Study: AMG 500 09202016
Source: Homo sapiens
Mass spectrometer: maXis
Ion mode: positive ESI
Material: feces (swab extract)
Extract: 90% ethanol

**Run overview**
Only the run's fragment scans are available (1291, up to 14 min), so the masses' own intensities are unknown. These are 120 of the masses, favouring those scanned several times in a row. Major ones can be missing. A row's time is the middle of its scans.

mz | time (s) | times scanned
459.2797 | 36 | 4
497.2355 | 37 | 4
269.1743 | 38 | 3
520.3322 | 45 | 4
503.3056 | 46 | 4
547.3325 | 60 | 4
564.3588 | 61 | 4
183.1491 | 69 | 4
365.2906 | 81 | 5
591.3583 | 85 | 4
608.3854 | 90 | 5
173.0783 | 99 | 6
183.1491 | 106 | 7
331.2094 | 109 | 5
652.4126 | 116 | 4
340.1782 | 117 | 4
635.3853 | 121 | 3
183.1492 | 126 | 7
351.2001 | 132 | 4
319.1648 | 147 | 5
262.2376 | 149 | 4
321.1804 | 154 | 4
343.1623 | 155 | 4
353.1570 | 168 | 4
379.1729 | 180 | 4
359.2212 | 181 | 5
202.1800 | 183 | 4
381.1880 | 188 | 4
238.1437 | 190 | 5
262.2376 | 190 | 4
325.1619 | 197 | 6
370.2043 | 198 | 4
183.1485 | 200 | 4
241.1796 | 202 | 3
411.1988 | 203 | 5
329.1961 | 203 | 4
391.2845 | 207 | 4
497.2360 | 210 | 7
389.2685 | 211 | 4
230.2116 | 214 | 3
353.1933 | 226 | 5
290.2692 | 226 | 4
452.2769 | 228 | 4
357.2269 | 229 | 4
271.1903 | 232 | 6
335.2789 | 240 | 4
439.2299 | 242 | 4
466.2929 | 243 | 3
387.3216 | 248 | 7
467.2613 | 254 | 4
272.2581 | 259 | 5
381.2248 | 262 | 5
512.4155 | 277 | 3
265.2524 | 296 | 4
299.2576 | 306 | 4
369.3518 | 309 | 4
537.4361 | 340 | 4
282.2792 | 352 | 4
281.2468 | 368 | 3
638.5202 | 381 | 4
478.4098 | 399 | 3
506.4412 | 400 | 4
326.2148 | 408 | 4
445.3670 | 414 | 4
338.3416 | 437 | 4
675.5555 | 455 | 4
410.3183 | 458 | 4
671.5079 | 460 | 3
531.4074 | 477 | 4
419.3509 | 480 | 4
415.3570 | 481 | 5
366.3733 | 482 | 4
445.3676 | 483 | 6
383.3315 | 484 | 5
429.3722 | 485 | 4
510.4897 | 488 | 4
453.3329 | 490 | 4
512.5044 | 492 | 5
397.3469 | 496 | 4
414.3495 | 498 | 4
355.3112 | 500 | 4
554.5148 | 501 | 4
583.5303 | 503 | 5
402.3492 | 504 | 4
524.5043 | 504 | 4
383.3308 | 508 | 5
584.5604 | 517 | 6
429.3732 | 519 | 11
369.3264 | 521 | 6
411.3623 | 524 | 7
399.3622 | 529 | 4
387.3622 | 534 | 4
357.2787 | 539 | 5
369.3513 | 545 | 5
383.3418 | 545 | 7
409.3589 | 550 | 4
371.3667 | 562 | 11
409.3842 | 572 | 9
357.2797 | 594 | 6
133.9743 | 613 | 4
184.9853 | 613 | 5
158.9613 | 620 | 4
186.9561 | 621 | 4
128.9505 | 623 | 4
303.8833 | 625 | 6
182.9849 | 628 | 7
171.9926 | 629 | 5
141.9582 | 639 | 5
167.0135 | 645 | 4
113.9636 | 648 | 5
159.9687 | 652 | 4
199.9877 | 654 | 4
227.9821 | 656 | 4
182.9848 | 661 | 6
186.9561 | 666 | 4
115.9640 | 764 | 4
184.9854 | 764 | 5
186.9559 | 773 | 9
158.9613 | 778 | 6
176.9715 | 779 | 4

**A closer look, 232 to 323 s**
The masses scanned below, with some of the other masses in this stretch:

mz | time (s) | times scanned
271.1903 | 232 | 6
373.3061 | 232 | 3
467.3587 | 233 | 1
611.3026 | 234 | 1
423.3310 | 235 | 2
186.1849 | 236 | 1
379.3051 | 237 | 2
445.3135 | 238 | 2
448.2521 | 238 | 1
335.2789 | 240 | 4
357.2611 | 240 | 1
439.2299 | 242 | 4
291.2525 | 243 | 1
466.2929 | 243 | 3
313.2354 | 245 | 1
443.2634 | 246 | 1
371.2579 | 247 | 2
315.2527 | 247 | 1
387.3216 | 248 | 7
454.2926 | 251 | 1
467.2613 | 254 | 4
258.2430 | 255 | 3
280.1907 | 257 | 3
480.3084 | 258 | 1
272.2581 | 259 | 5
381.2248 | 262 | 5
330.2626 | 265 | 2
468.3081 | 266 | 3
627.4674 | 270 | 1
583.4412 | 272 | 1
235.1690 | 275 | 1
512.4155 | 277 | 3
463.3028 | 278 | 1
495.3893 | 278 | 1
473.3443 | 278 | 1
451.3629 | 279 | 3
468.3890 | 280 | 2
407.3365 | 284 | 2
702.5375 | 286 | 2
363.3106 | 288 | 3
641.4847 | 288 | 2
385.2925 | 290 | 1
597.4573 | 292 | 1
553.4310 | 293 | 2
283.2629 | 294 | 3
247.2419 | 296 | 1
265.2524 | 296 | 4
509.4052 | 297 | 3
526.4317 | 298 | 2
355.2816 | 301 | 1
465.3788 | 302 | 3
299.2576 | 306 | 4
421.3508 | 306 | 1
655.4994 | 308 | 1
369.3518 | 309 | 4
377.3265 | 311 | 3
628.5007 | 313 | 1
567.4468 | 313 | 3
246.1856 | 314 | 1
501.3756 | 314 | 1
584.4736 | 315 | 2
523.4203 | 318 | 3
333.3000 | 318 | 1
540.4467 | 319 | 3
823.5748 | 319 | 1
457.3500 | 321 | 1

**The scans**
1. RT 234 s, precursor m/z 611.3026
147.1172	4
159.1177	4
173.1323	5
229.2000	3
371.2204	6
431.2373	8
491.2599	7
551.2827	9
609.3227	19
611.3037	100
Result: Losses from the precursor: C2H4O2 to 551.2827. Fragments with one fitting formula: 173.1323 C13H17+, 147.1172 C11H15+.

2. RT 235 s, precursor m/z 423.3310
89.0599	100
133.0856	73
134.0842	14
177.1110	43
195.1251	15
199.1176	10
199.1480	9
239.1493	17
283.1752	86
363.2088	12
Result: C22H47O7+; most likely C22H46O7 as [M+H]+. No structure assigned. This scan alone may not settle the call.
Possible structures for C22H46O7 [M+H]+ (probability):
- CCCCCCCCCCOCCOCCOCCOCCOCCOCCO (0.28)
- OCCCCCCCCCCCCOCCOCCOCCOCCOCCO (0.05)
- something else (0.67)
Annotated peaks:
- 89.0599 = C4H9O2+
- 133.0856 = C6H13O3+
- 199.1480 = C15H19+
- 239.1493 = C10H23O6+
- 283.1752 = C12H27O7+

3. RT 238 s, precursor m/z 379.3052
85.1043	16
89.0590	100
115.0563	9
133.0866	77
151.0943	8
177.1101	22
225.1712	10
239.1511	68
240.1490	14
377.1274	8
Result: Best ion formula, uncertain: C20H43O6+. This scan alone may not settle the call.
Possible structures for C20H42O6 [M+H]+ (probability):
- 2-[2-[2-[2-(2-decoxyethoxy)ethoxy]ethoxy]ethoxy]ethanol, CCCCCCCCCCOCCOCCOCCOCCOCCO (0.26)
- CC(C)CCCCCCCOCCOCCOCCOCCOCCO (0.10)
- CCCCCCC(C)CCOCCOCCOCCOCCOCCO (0.07)
- CCCCCCCC(C)COCCOCCOCCOCCOCCO (0.03)
- CCCCCC(CC)CCOCCOCCOCCOCCOCCO (0.03)
- something else (0.51)
Annotated peaks:
- 89.0590 = C4H9O2+
- 133.0866 = C6H13O3+

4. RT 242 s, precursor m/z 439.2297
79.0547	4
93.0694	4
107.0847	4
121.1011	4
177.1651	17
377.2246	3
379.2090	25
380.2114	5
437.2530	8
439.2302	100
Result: Best ion formula, uncertain: C21H36NaO8+. This scan alone may not settle the call.
Annotated peaks:
- 79.0547 = C6H7+
- 93.0694 = C7H9+
- 107.0847 = C8H11+
- 121.1011 = C9H13+
- 379.2090 = C19H32NaO6+
- 439.2302 = C21H36NaO8+ (precursor)

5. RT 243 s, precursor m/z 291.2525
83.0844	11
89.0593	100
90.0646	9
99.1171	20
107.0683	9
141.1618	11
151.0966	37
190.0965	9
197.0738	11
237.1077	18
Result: C16H35O4+; most likely C16H34O4 as [M+H]+. No structure assigned. This scan alone may not settle the call.
Possible structures for C16H34O4 [M+H]+ (probability):
- 2-[2-(2-decoxyethoxy)ethoxy]ethanol, CCCCCCCCCCOCCOCCOCCO (0.35)
- something else (0.65)
Annotated peaks:
- 99.1171 = C7H15+
- 151.0966 = C6H15O4+

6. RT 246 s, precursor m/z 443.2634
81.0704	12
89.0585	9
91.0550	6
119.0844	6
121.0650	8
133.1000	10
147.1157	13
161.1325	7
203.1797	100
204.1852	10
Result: Best ion formula, uncertain: C23H39O8+. This scan alone may not settle the call.
Annotated peaks:
- 81.0704 = C6H9+
- 91.0550 = C7H7+
- 121.0650 = C8H9O+
- 161.1325 = C12H17+
- 203.1797 = C15H23+

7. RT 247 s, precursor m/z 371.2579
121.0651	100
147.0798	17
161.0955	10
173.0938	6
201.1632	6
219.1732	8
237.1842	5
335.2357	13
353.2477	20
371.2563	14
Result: [M+H]+ of C24H34O3; best candidate, uncertain: 3-Oxochola-1,4-dien-24-oic Acid, CC(CCC(=O)O)C1CCC2C3CCC4=CC(=O)C=CC4(C)C3CCC12C. Likely class: Steroids and steroid derivatives.
Possible structures for C24H34O3 [M+H]+ (probability):
- 3-Oxochola-1,4-dien-24-oic Acid, CC(CCC(=O)O)C1CCC2C3CCC4=CC(=O)C=CC4(C)C3CCC12C (0.62)
- something else (0.38)
Annotated peaks:
- 121.0651 = C8H9O+
- 147.0798 = C10H11O+
- 161.0955 = C11H13O+
- 201.1632 = C15H21+
- 237.1842 = C15H25O2+
- 335.2357 = C24H31O+
- 353.2477 = C24H33O2+
- 371.2563 = C24H35O3+ (precursor)

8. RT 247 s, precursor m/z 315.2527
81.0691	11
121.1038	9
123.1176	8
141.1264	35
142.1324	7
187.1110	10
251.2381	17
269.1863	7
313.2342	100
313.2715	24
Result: C18H35O4+; most likely C18H34O4 as [M+H]+. No structure assigned.

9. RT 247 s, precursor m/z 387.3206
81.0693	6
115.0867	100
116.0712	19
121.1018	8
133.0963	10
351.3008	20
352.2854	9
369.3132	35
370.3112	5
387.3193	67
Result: Losses from the precursor: 2 H2O to 351.3008. Fragments with one fitting formula: 121.1018 C9H13+, 116.0712 C5H10NO2+, 115.0867 C5H11N2O+, 81.0693 C6H9+.

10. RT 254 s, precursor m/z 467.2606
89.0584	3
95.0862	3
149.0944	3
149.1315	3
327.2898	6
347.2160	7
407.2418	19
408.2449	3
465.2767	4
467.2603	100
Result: Best ion formula, uncertain: C23H40NaO8+.
Annotated peaks:
- 95.0862 = C7H11+
- 149.0944 = C8H14NaO+
- 149.1315 = C11H17+
- 327.2898 = C20H39O3+
- 467.2603 = C23H40NaO8+ (precursor)

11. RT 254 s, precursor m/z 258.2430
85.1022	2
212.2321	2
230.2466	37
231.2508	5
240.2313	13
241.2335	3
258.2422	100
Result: Ion formula C15H32NO2+; adduct and structure open. This scan alone may not settle the call.

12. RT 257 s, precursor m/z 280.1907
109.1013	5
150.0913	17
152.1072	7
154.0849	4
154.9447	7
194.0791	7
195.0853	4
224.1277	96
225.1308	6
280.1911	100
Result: C16H26NO3+; most likely C16H25NO3 as [M+H]+. No structure assigned. This scan alone may not settle the call.
Annotated peaks:
- 109.1013 = C8H13+
- 150.0913 = C9H12NO+
- 152.1072 = C9H14NO+
- 224.1277 = C12H18NO3+
- 280.1911 = C16H26NO3+ (precursor)

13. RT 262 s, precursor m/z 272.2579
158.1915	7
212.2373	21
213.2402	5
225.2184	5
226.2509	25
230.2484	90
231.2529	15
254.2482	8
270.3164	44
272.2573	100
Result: Ion formula C16H34NO2+; adduct and structure open. This scan alone may not settle the call.
Annotated peaks:
- 212.2373 = C14H30N+
- 230.2484 = C14H32NO+
- 254.2482 = C16H32NO+
- 272.2573 = C16H34NO2+ (precursor)

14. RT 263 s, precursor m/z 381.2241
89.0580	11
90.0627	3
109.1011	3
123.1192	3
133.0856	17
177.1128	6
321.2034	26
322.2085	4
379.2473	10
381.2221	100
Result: Losses from the precursor: C2H4O2 to 321.2034. Fragments with one fitting formula: 109.1011 C8H13+.

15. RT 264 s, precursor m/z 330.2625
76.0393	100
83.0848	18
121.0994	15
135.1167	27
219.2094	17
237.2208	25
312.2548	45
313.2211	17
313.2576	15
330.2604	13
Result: [M+H]+ of C18H35NO4. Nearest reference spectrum 3-hydroxyhexadecanoyl glycine, CCCCCCCCCCCCCC(O)CC(=O)NCC(=O)O; the fit is partial, so an isomer is as likely. The spectrum does not place double bonds or branches. Class: Organic acids and derivatives / Carboxylic acids and derivatives.
Annotated peaks:
- 76.0393 = C2H6NO2+
- 83.0848 = C6H11+
- 135.1167 = C10H15+
- 237.2208 = C16H29O+
- 312.2548 = C18H34NO3+
- 330.2604 = C18H36NO4+ (precursor)

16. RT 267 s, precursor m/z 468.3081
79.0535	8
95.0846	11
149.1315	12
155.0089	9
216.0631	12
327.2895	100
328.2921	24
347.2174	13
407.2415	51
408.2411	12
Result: Fragments are those of a lysophosphatidylethanolamine. Mass fits LPE 17:0, C22H46NO7P, as [M+H]+. The spectrum gives chain length, not branching or attachment site.
Annotated peaks:
- 79.0535 = C6H7+
- 95.0846 = C7H11+
- 149.1315 = C11H17+
- 216.0631 = C5H15NO6P+
- 327.2895 = C20H39O3+

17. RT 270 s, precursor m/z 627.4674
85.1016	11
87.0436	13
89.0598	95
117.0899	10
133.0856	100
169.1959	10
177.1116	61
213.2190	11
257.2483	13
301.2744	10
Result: Tentatively CCCCCCCCCCCCOCCOCCOCCOCCOCCOCCOCCOCCOCCOCCO or a related isomer (C32H66O11, [M+H]+). Likely class: Organooxygen compounds.
Possible structures for C32H66O11 [M+H]+ (probability):
- CCCCCCCCCCCCOCCOCCOCCOCCOCCOCCOCCOCCOCCOCCO (0.44)
- something else (0.56)
Annotated peaks:
- 85.1016 = C6H13+
- 87.0436 = C4H7O2+
- 89.0598 = C4H9O2+
- 133.0856 = C6H13O3+
- 169.1959 = C12H25+
- 177.1116 = C8H17O4+
- 257.2483 = C16H33O2+
- 301.2744 = C18H37O3+

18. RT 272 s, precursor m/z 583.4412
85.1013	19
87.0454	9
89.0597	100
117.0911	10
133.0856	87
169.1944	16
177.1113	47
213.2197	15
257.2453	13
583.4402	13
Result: Tentatively Polidocanol, CCCCCCCCCCCCOCCOCCOCCOCCOCCOCCOCCOCCOCCO or a related isomer (C30H62O10, [M+H]+). Likely class: Organooxygen compounds.
Annotated peaks:
- 85.1013 = C6H13+
- 89.0597 = C4H9O2+
- 117.0911 = C6H13O2+
- 133.0856 = C6H13O3+
- 169.1944 = C12H25+
- 177.1113 = C8H17O4+
- 583.4402 = C30H63O10+ (precursor)

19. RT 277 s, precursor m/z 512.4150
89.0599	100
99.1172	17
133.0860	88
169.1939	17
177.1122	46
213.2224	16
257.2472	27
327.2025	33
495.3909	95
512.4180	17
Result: Tentatively Dodecylheptaglycol, CCCCCCCCCCCCOCCOCCOCCOCCOCCOCCOCCO or a related isomer (C26H54O8, [M+NH4]+). Likely class: Organooxygen compounds.
Annotated peaks:
- 89.0599 = C4H9O2+
- 99.1172 = C7H15+
- 133.0860 = C6H13O3+
- 177.1122 = C8H17O4+
- 257.2472 = C16H33O2+
- 327.2025 = C14H31O8+
- 495.3909 = C26H55O8+
- 512.4180 = C26H58NO8+ (precursor)

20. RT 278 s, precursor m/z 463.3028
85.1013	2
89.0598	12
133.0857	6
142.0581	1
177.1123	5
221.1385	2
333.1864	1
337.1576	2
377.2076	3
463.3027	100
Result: C25H44NaO6+; most likely C25H44O6 as [M+Na]+. No structure assigned. Likely class: Benzene and substituted derivatives. Another ion of the same compound would help confirm this.
Annotated peaks:
- 85.1013 = C6H13+
- 463.3027 = C25H44NaO6+ (precursor)

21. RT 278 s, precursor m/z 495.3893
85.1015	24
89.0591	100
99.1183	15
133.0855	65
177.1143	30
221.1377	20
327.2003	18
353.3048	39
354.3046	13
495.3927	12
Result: Elutes with scan 19, and the two masses fit one molecule, C26H54O8, as [M+NH4]+ there and [M+H]+ here. The ion is then C26H55O8+.
Possible structures for C26H54O8 [M+H]+ (probability):
- Dodecylheptaglycol, CCCCCCCCCCCCOCCOCCOCCOCCOCCOCCOCCO (0.26)
- something else (0.74)
Annotated peaks:
- 85.1015 = C6H13+
- 89.0591 = C4H9O2+
- 133.0855 = C6H13O3+
- 221.1377 = C10H21O5+
- 327.2003 = C14H31O8+
- 495.3927 = C26H55O8+ (precursor)

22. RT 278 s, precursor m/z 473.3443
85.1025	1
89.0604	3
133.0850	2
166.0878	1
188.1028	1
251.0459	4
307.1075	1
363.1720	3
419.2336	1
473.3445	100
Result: Best ion formula, uncertain: C24H50NaO7+.

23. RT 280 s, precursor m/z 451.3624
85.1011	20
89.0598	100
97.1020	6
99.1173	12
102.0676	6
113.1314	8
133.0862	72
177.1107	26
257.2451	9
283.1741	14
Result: Tentatively Hexaethylene glycol monododecyl ether, CCCCCCCCCCCCOCCOCCOCCOCCOCCOCCO or a related isomer (C24H50O7, [M+H]+). Likely class: Organooxygen compounds.
Annotated peaks:
- 85.1011 = C6H13+
- 97.1020 = C7H13+
- 99.1173 = C7H15+
- 283.1741 = C12H27O7+

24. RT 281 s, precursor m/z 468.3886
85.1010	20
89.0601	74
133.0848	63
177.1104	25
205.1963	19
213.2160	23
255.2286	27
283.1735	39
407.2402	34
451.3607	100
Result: Elutes with scan 23, and the two masses fit one molecule, C24H50O7, as [M+H]+ there and [M+NH4]+ here. So this ion is probably C24H54NO7+.

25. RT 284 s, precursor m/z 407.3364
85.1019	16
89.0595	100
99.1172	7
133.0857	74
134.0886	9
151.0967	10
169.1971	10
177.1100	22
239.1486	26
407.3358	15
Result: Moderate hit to Laureth-5, CCCCCCCCCCCCOCCOCCOCCOCCOCCO; C22H46O6 as [M+H]+. The formula is firmer than the structure. The spectrum does not place double bonds or branches.
Annotated peaks:
- 85.1019 = C6H13+
- 99.1172 = C7H15+
- 151.0967 = C6H15O4+
- 239.1486 = C10H23O6+
- 407.3358 = C22H47O6+ (precursor)

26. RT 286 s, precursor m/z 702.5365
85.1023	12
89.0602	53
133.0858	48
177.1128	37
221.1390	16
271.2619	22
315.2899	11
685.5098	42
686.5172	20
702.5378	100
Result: Tentatively CCCCCCCCCCCCCOCCOCCOCCOCCOCCOCCOCCOCCOCCOCCOCCO or a related isomer (C35H72O12, [M+NH4]+). Likely class: Organooxygen compounds.
Possible structures for C35H72O12 [M+NH4]+ (probability):
- CCCCCCCCCCCCCOCCOCCOCCOCCOCCOCCOCCOCCOCCOCCOCCO (0.41)
- CC(C)CCCCCCCCCCOCCOCCOCCOCCOCCOCCOCCOCCOCCOCCOCCO (0.07)
- something else (0.52)
Annotated peaks:
- 89.0602 = C4H9O2+
- 133.0858 = C6H13O3+
- 177.1128 = C8H17O4+
- 221.1390 = C10H21O5+
- 271.2619 = C17H35O2+
- 315.2899 = C19H39O3+
- 685.5098 = C35H73O12+
- 702.5378 = C35H76NO12+ (precursor)

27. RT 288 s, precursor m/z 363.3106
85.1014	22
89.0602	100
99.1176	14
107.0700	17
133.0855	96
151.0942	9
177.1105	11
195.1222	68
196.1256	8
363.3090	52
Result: Tentatively 3,6,9,12-Tetraoxatetracosan-1-ol, CCCCCCCCCCCCOCCOCCOCCOCCO or a related isomer (C20H42O5, [M+H]+). Likely class: Organooxygen compounds.
Possible structures for C20H42O5 [M+H]+ (probability):
- 3,6,9,12-Tetraoxatetracosan-1-ol, CCCCCCCCCCCCOCCOCCOCCOCCO (0.40)
- something else (0.60)
Annotated peaks:
- 85.1014 = C6H13+
- 99.1176 = C7H15+
- 107.0700 = C4H11O3+
- 195.1222 = C8H19O5+

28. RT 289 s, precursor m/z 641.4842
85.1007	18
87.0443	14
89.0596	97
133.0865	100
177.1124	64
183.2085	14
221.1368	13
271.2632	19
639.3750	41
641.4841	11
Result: Tentatively C13-Alcohol-10-ethoxylate, CCCCCCCCCCCCCOCCOCCOCCOCCOCCOCCOCCOCCOCCOCCO or a related isomer (C33H68O11, [M+H]+). Likely class: Organooxygen compounds.
Possible structures for C33H68O11 [M+H]+ (probability):
- C13-Alcohol-10-ethoxylate, CCCCCCCCCCCCCOCCOCCOCCOCCOCCOCCOCCOCCOCCOCCO (0.34)
- CC(C)CCCCCCCCCCOCCOCCOCCOCCOCCOCCOCCOCCOCCOCCO (0.03)
- something else (0.63)
Annotated peaks:
- 85.1007 = C6H13+
- 87.0443 = C4H7O2+
- 89.0596 = C4H9O2+
- 133.0865 = C6H13O3+
- 177.1124 = C8H17O4+
- 271.2632 = C17H35O2+
- 641.4841 = C33H69O11+ (precursor)

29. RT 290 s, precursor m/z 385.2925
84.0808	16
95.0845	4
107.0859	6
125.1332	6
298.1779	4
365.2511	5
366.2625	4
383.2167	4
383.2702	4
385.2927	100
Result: Comes out with scan 27, and the two masses fit one molecule, C20H42O5, as [M+H]+ there and [M+Na]+ here. Without that clue: Fragments with one fitting formula: 125.1332 C9H17+, 107.0859 C8H11+, 84.0808 C5H10N+.

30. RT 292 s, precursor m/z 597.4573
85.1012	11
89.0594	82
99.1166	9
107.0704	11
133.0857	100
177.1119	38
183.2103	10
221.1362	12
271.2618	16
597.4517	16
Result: C31H65O10+; most likely C31H64O10 as [M+H]+. No structure assigned.
Possible structures for C31H64O10 [M+H]+ (probability):
- CCCCCCCCCCCCCOCCOCCOCCOCCOCCOCCOCCOCCOCCO (0.35)
- CCCCCCCCCCC(C)COCCOCCOCCOCCOCCOCCOCCOCCOCCO (0.04)
- CC(C)CCCCCCCCCCOCCOCCOCCOCCOCCOCCOCCOCCOCCO (0.04)
- CCCCCCCC(CCCCC)OCCOCCOCCOCCOCCOCCOCCOCCOCCO (0.03)
- something else (0.54)
Annotated peaks:
- 85.1012 = C6H13+
- 89.0594 = C4H9O2+
- 99.1166 = C7H15+
- 107.0704 = C4H11O3+
- 133.0857 = C6H13O3+
- 177.1119 = C8H17O4+
- 183.2103 = C13H27+
- 597.4517 = C31H65O10+ (precursor)

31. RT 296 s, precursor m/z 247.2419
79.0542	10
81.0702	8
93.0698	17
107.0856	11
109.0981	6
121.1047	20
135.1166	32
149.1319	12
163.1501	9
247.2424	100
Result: Ion formula C18H31+; adduct and structure open. Another ion of the same compound would help confirm this.
Annotated peaks:
- 79.0542 = C6H7+
- 81.0702 = C6H9+
- 93.0698 = C7H9+
- 107.0856 = C8H11+
- 135.1166 = C10H15+
- 149.1319 = C11H17+
- 247.2424 = C18H31+ (precursor)

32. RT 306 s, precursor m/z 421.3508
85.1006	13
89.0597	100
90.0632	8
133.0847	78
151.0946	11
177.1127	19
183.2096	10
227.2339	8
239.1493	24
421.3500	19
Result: C23H49O6+; most likely C23H48O6 as [M+H]+. No structure assigned. Likely class: Organooxygen compounds.
Possible structures for C23H48O6 [M+H]+ (probability):
- 2-[2-[2-[2-(2-tridecoxyethoxy)ethoxy]ethoxy]ethoxy]ethanol, CCCCCCCCCCCCCOCCOCCOCCOCCOCCO (0.46)
- CC(C)CC(C)CC(C)CC(C)COCCOCCOCCOCCOCCO (0.04)
- CC(C)CC(C)CCCC(C)CCOCCOCCOCCOCCOCCO (0.03)
- something else (0.47)
Annotated peaks:
- 85.1006 = C6H13+
- 239.1493 = C10H23O6+
- 421.3500 = C23H49O6+ (precursor)

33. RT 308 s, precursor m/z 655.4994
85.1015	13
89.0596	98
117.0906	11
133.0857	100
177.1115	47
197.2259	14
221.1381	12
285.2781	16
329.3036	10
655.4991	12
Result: C34H71O11+; most likely C34H70O11 as [M+H]+. No structure assigned. Likely class: Organooxygen compounds.
Possible structures for C34H70O11 [M+H]+ (probability):
- CCCCCCCCCCCCCCOCCOCCOCCOCCOCCOCCOCCOCCOCCOCCO (0.47)
- something else (0.53)
Annotated peaks:
- 85.1015 = C6H13+
- 89.0596 = C4H9O2+
- 117.0906 = C6H13O2+
- 133.0857 = C6H13O3+
- 177.1115 = C8H17O4+
- 197.2259 = C14H29+
- 221.1381 = C10H21O5+
- 285.2781 = C18H37O2+
- 329.3036 = C20H41O3+
- 655.4991 = C34H71O11+ (precursor)

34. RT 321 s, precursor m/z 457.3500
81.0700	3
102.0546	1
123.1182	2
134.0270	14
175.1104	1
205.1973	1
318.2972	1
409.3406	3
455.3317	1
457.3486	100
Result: Fragments with one fitting formula: 102.0546 C4H8NO2+, 81.0700 C6H9+.

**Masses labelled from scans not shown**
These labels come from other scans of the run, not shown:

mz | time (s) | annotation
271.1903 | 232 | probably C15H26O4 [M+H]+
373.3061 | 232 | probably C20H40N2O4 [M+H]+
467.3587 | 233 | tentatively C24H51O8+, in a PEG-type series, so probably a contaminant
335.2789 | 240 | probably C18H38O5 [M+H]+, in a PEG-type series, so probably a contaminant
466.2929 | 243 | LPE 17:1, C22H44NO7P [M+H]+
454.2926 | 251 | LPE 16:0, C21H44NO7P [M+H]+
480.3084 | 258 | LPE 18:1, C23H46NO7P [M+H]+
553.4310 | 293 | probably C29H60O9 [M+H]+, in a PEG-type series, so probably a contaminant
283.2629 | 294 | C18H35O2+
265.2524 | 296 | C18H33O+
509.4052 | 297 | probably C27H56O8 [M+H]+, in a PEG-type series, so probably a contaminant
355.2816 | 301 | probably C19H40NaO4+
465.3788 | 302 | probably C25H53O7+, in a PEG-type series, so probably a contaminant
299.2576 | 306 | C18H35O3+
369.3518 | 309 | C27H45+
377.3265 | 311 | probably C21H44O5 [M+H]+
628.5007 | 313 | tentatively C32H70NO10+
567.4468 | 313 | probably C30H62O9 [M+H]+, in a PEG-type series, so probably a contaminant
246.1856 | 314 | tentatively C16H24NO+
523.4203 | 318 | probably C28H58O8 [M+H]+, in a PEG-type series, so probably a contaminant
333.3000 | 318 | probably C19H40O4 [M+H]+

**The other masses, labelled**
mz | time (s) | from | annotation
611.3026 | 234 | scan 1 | unassigned
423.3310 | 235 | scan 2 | probably C22H46O7 [M+H]+, in a PEG-type series, so probably a contaminant
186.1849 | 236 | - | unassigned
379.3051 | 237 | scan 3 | tentatively C20H43O6+, in a PEG-type series, so probably a contaminant
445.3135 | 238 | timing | probably [M+Na]+ of the molecule that gives 423.3310 (C22H46O7), in a PEG-type series, so probably a contaminant
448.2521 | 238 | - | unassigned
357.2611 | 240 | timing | probably [M+Na]+ of the molecule that gives 335.2789 (C18H38O5), in a PEG-type series, so probably a contaminant
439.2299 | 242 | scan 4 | tentatively C21H36NaO8+
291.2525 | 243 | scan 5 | probably C16H34O4 [M+H]+, in a PEG-type series, so probably a contaminant
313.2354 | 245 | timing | probably [M+Na]+ of the molecule that gives 291.2525 (C16H34O4), in a PEG-type series, so probably a contaminant
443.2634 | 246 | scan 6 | tentatively C23H39O8+
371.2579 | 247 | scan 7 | tentatively 3-Oxochola-1,4-dien-24-oic Acid, C24H34O3 [M+H]+
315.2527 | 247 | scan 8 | probably C18H34O4 [M+H]+
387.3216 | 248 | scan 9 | unassigned
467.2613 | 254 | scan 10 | tentatively C23H40NaO8+
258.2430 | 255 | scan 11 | probably C15H32NO2+
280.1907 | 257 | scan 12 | probably C16H25NO3 [M+H]+
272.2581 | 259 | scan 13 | probably C16H34NO2+
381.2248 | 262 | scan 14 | unassigned
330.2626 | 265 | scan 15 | tentatively 3-hydroxyhexadecanoyl glycine or an isomer, C18H35NO4 [M+H]+
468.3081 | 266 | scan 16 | LPE 17:0, C22H46NO7P [M+H]+
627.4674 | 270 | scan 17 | tentatively CCCCCCCCCCCCOCCOCCOCCOCCOCCOCCOCCOCCOCCOCCO or an isomer, C32H66O11 [M+H]+, usually a lab contaminant
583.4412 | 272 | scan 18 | tentatively Polidocanol or an isomer, C30H62O10 [M+H]+, usually a lab contaminant
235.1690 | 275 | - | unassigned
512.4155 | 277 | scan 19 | tentatively Dodecylheptaglycol or an isomer, C26H54O8 [M+NH4]+, usually a lab contaminant
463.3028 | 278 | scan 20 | probably C25H44O6 [M+Na]+
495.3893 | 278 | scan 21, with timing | probably [M+H]+ of the molecule that gives 512.4155 (tentatively Dodecylheptaglycol or an isomer), usually a lab contaminant
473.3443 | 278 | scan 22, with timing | probably [M+Na]+ of the molecule that gives 451.3629 (tentatively Hexaethylene glycol monododecyl ether or an isomer), usually a lab contaminant
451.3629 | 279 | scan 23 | tentatively Hexaethylene glycol monododecyl ether or an isomer, C24H50O7 [M+H]+, usually a lab contaminant
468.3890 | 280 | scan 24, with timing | probably [M+NH4]+ of the molecule that gives 451.3629 (tentatively Hexaethylene glycol monododecyl ether or an isomer), usually a lab contaminant
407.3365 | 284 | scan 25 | tentatively Laureth-5 or an isomer, C22H46O6 [M+H]+, usually a lab contaminant
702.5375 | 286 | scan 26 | tentatively CCCCCCCCCCCCCOCCOCCOCCOCCOCCOCCOCCOCCOCCOCCOCCO or an isomer, C35H72O12 [M+NH4]+, usually a lab contaminant
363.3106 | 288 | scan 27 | tentatively 3,6,9,12-Tetraoxatetracosan-1-ol or an isomer, C20H42O5 [M+H]+, usually a lab contaminant
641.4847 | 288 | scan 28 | tentatively C13-Alcohol-10-ethoxylate or an isomer, C33H68O11 [M+H]+, usually a lab contaminant
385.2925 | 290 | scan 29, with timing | probably [M+Na]+ of the molecule that gives 363.3106 (tentatively 3,6,9,12-Tetraoxatetracosan-1-ol or an isomer), usually a lab contaminant
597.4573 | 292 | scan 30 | probably C31H64O10 [M+H]+, in a PEG-type series, so probably a contaminant
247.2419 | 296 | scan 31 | probably C18H31+
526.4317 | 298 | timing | probably [M+NH4]+ of the molecule that gives 509.4052 (C27H56O8), in a PEG-type series, so probably a contaminant
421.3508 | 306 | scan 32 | probably C23H48O6 [M+H]+
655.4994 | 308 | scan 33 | probably C34H70O11 [M+H]+
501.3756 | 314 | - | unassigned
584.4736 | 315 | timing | probably [M+NH4]+ of the molecule that gives 567.4468 (C30H62O9), in a PEG-type series, so probably a contaminant
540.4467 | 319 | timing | probably [M+NH4]+ of the molecule that gives 523.4203 (C28H58O8), in a PEG-type series, so probably a contaminant
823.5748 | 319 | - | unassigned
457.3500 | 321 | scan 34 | unassigned

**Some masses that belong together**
- At 235 s, 2 masses probably come from one molecule, C22H46O7, in a PEG-type series, so probably a contaminant: 423.3310 [M+H]+ and 445.3135 [M+Na]+.
- At 240 s, 2 masses probably come from one molecule, C18H38O5, in a PEG-type series, so probably a contaminant: 335.2789 [M+H]+ and 357.2611 [M+Na]+.
- At 243 s, 2 masses probably come from one molecule, C16H34O4, in a PEG-type series, so probably a contaminant: 291.2525 [M+H]+ and 313.2354 [M+Na]+.
- At 277 s, 2 masses probably come from one molecule, tentatively Dodecylheptaglycol or an isomer (C26H54O8), usually a lab contaminant: 512.4155 [M+NH4]+ and 495.3893 [M+H]+.
- At 279 s, 3 masses probably come from one molecule, tentatively Hexaethylene glycol monododecyl ether or an isomer (C24H50O7), usually a lab contaminant: 451.3629 [M+H]+, 473.3443 [M+Na]+ and 468.3890 [M+NH4]+.
- At 288 s, 2 masses probably come from one molecule, tentatively 3,6,9,12-Tetraoxatetracosan-1-ol or an isomer (C20H42O5), usually a lab contaminant: 363.3106 [M+H]+ and 385.2925 [M+Na]+.
- At 297 s, 2 masses probably come from one molecule, C27H56O8, in a PEG-type series, so probably a contaminant: 509.4052 [M+H]+ and 526.4317 [M+NH4]+.
- At 313 s, 2 masses probably come from one molecule, C30H62O9, in a PEG-type series, so probably a contaminant: 567.4468 [M+H]+ and 584.4736 [M+NH4]+.
- At 318 s, 2 masses probably come from one molecule, C28H58O8, in a PEG-type series, so probably a contaminant: 523.4203 [M+H]+ and 540.4467 [M+NH4]+.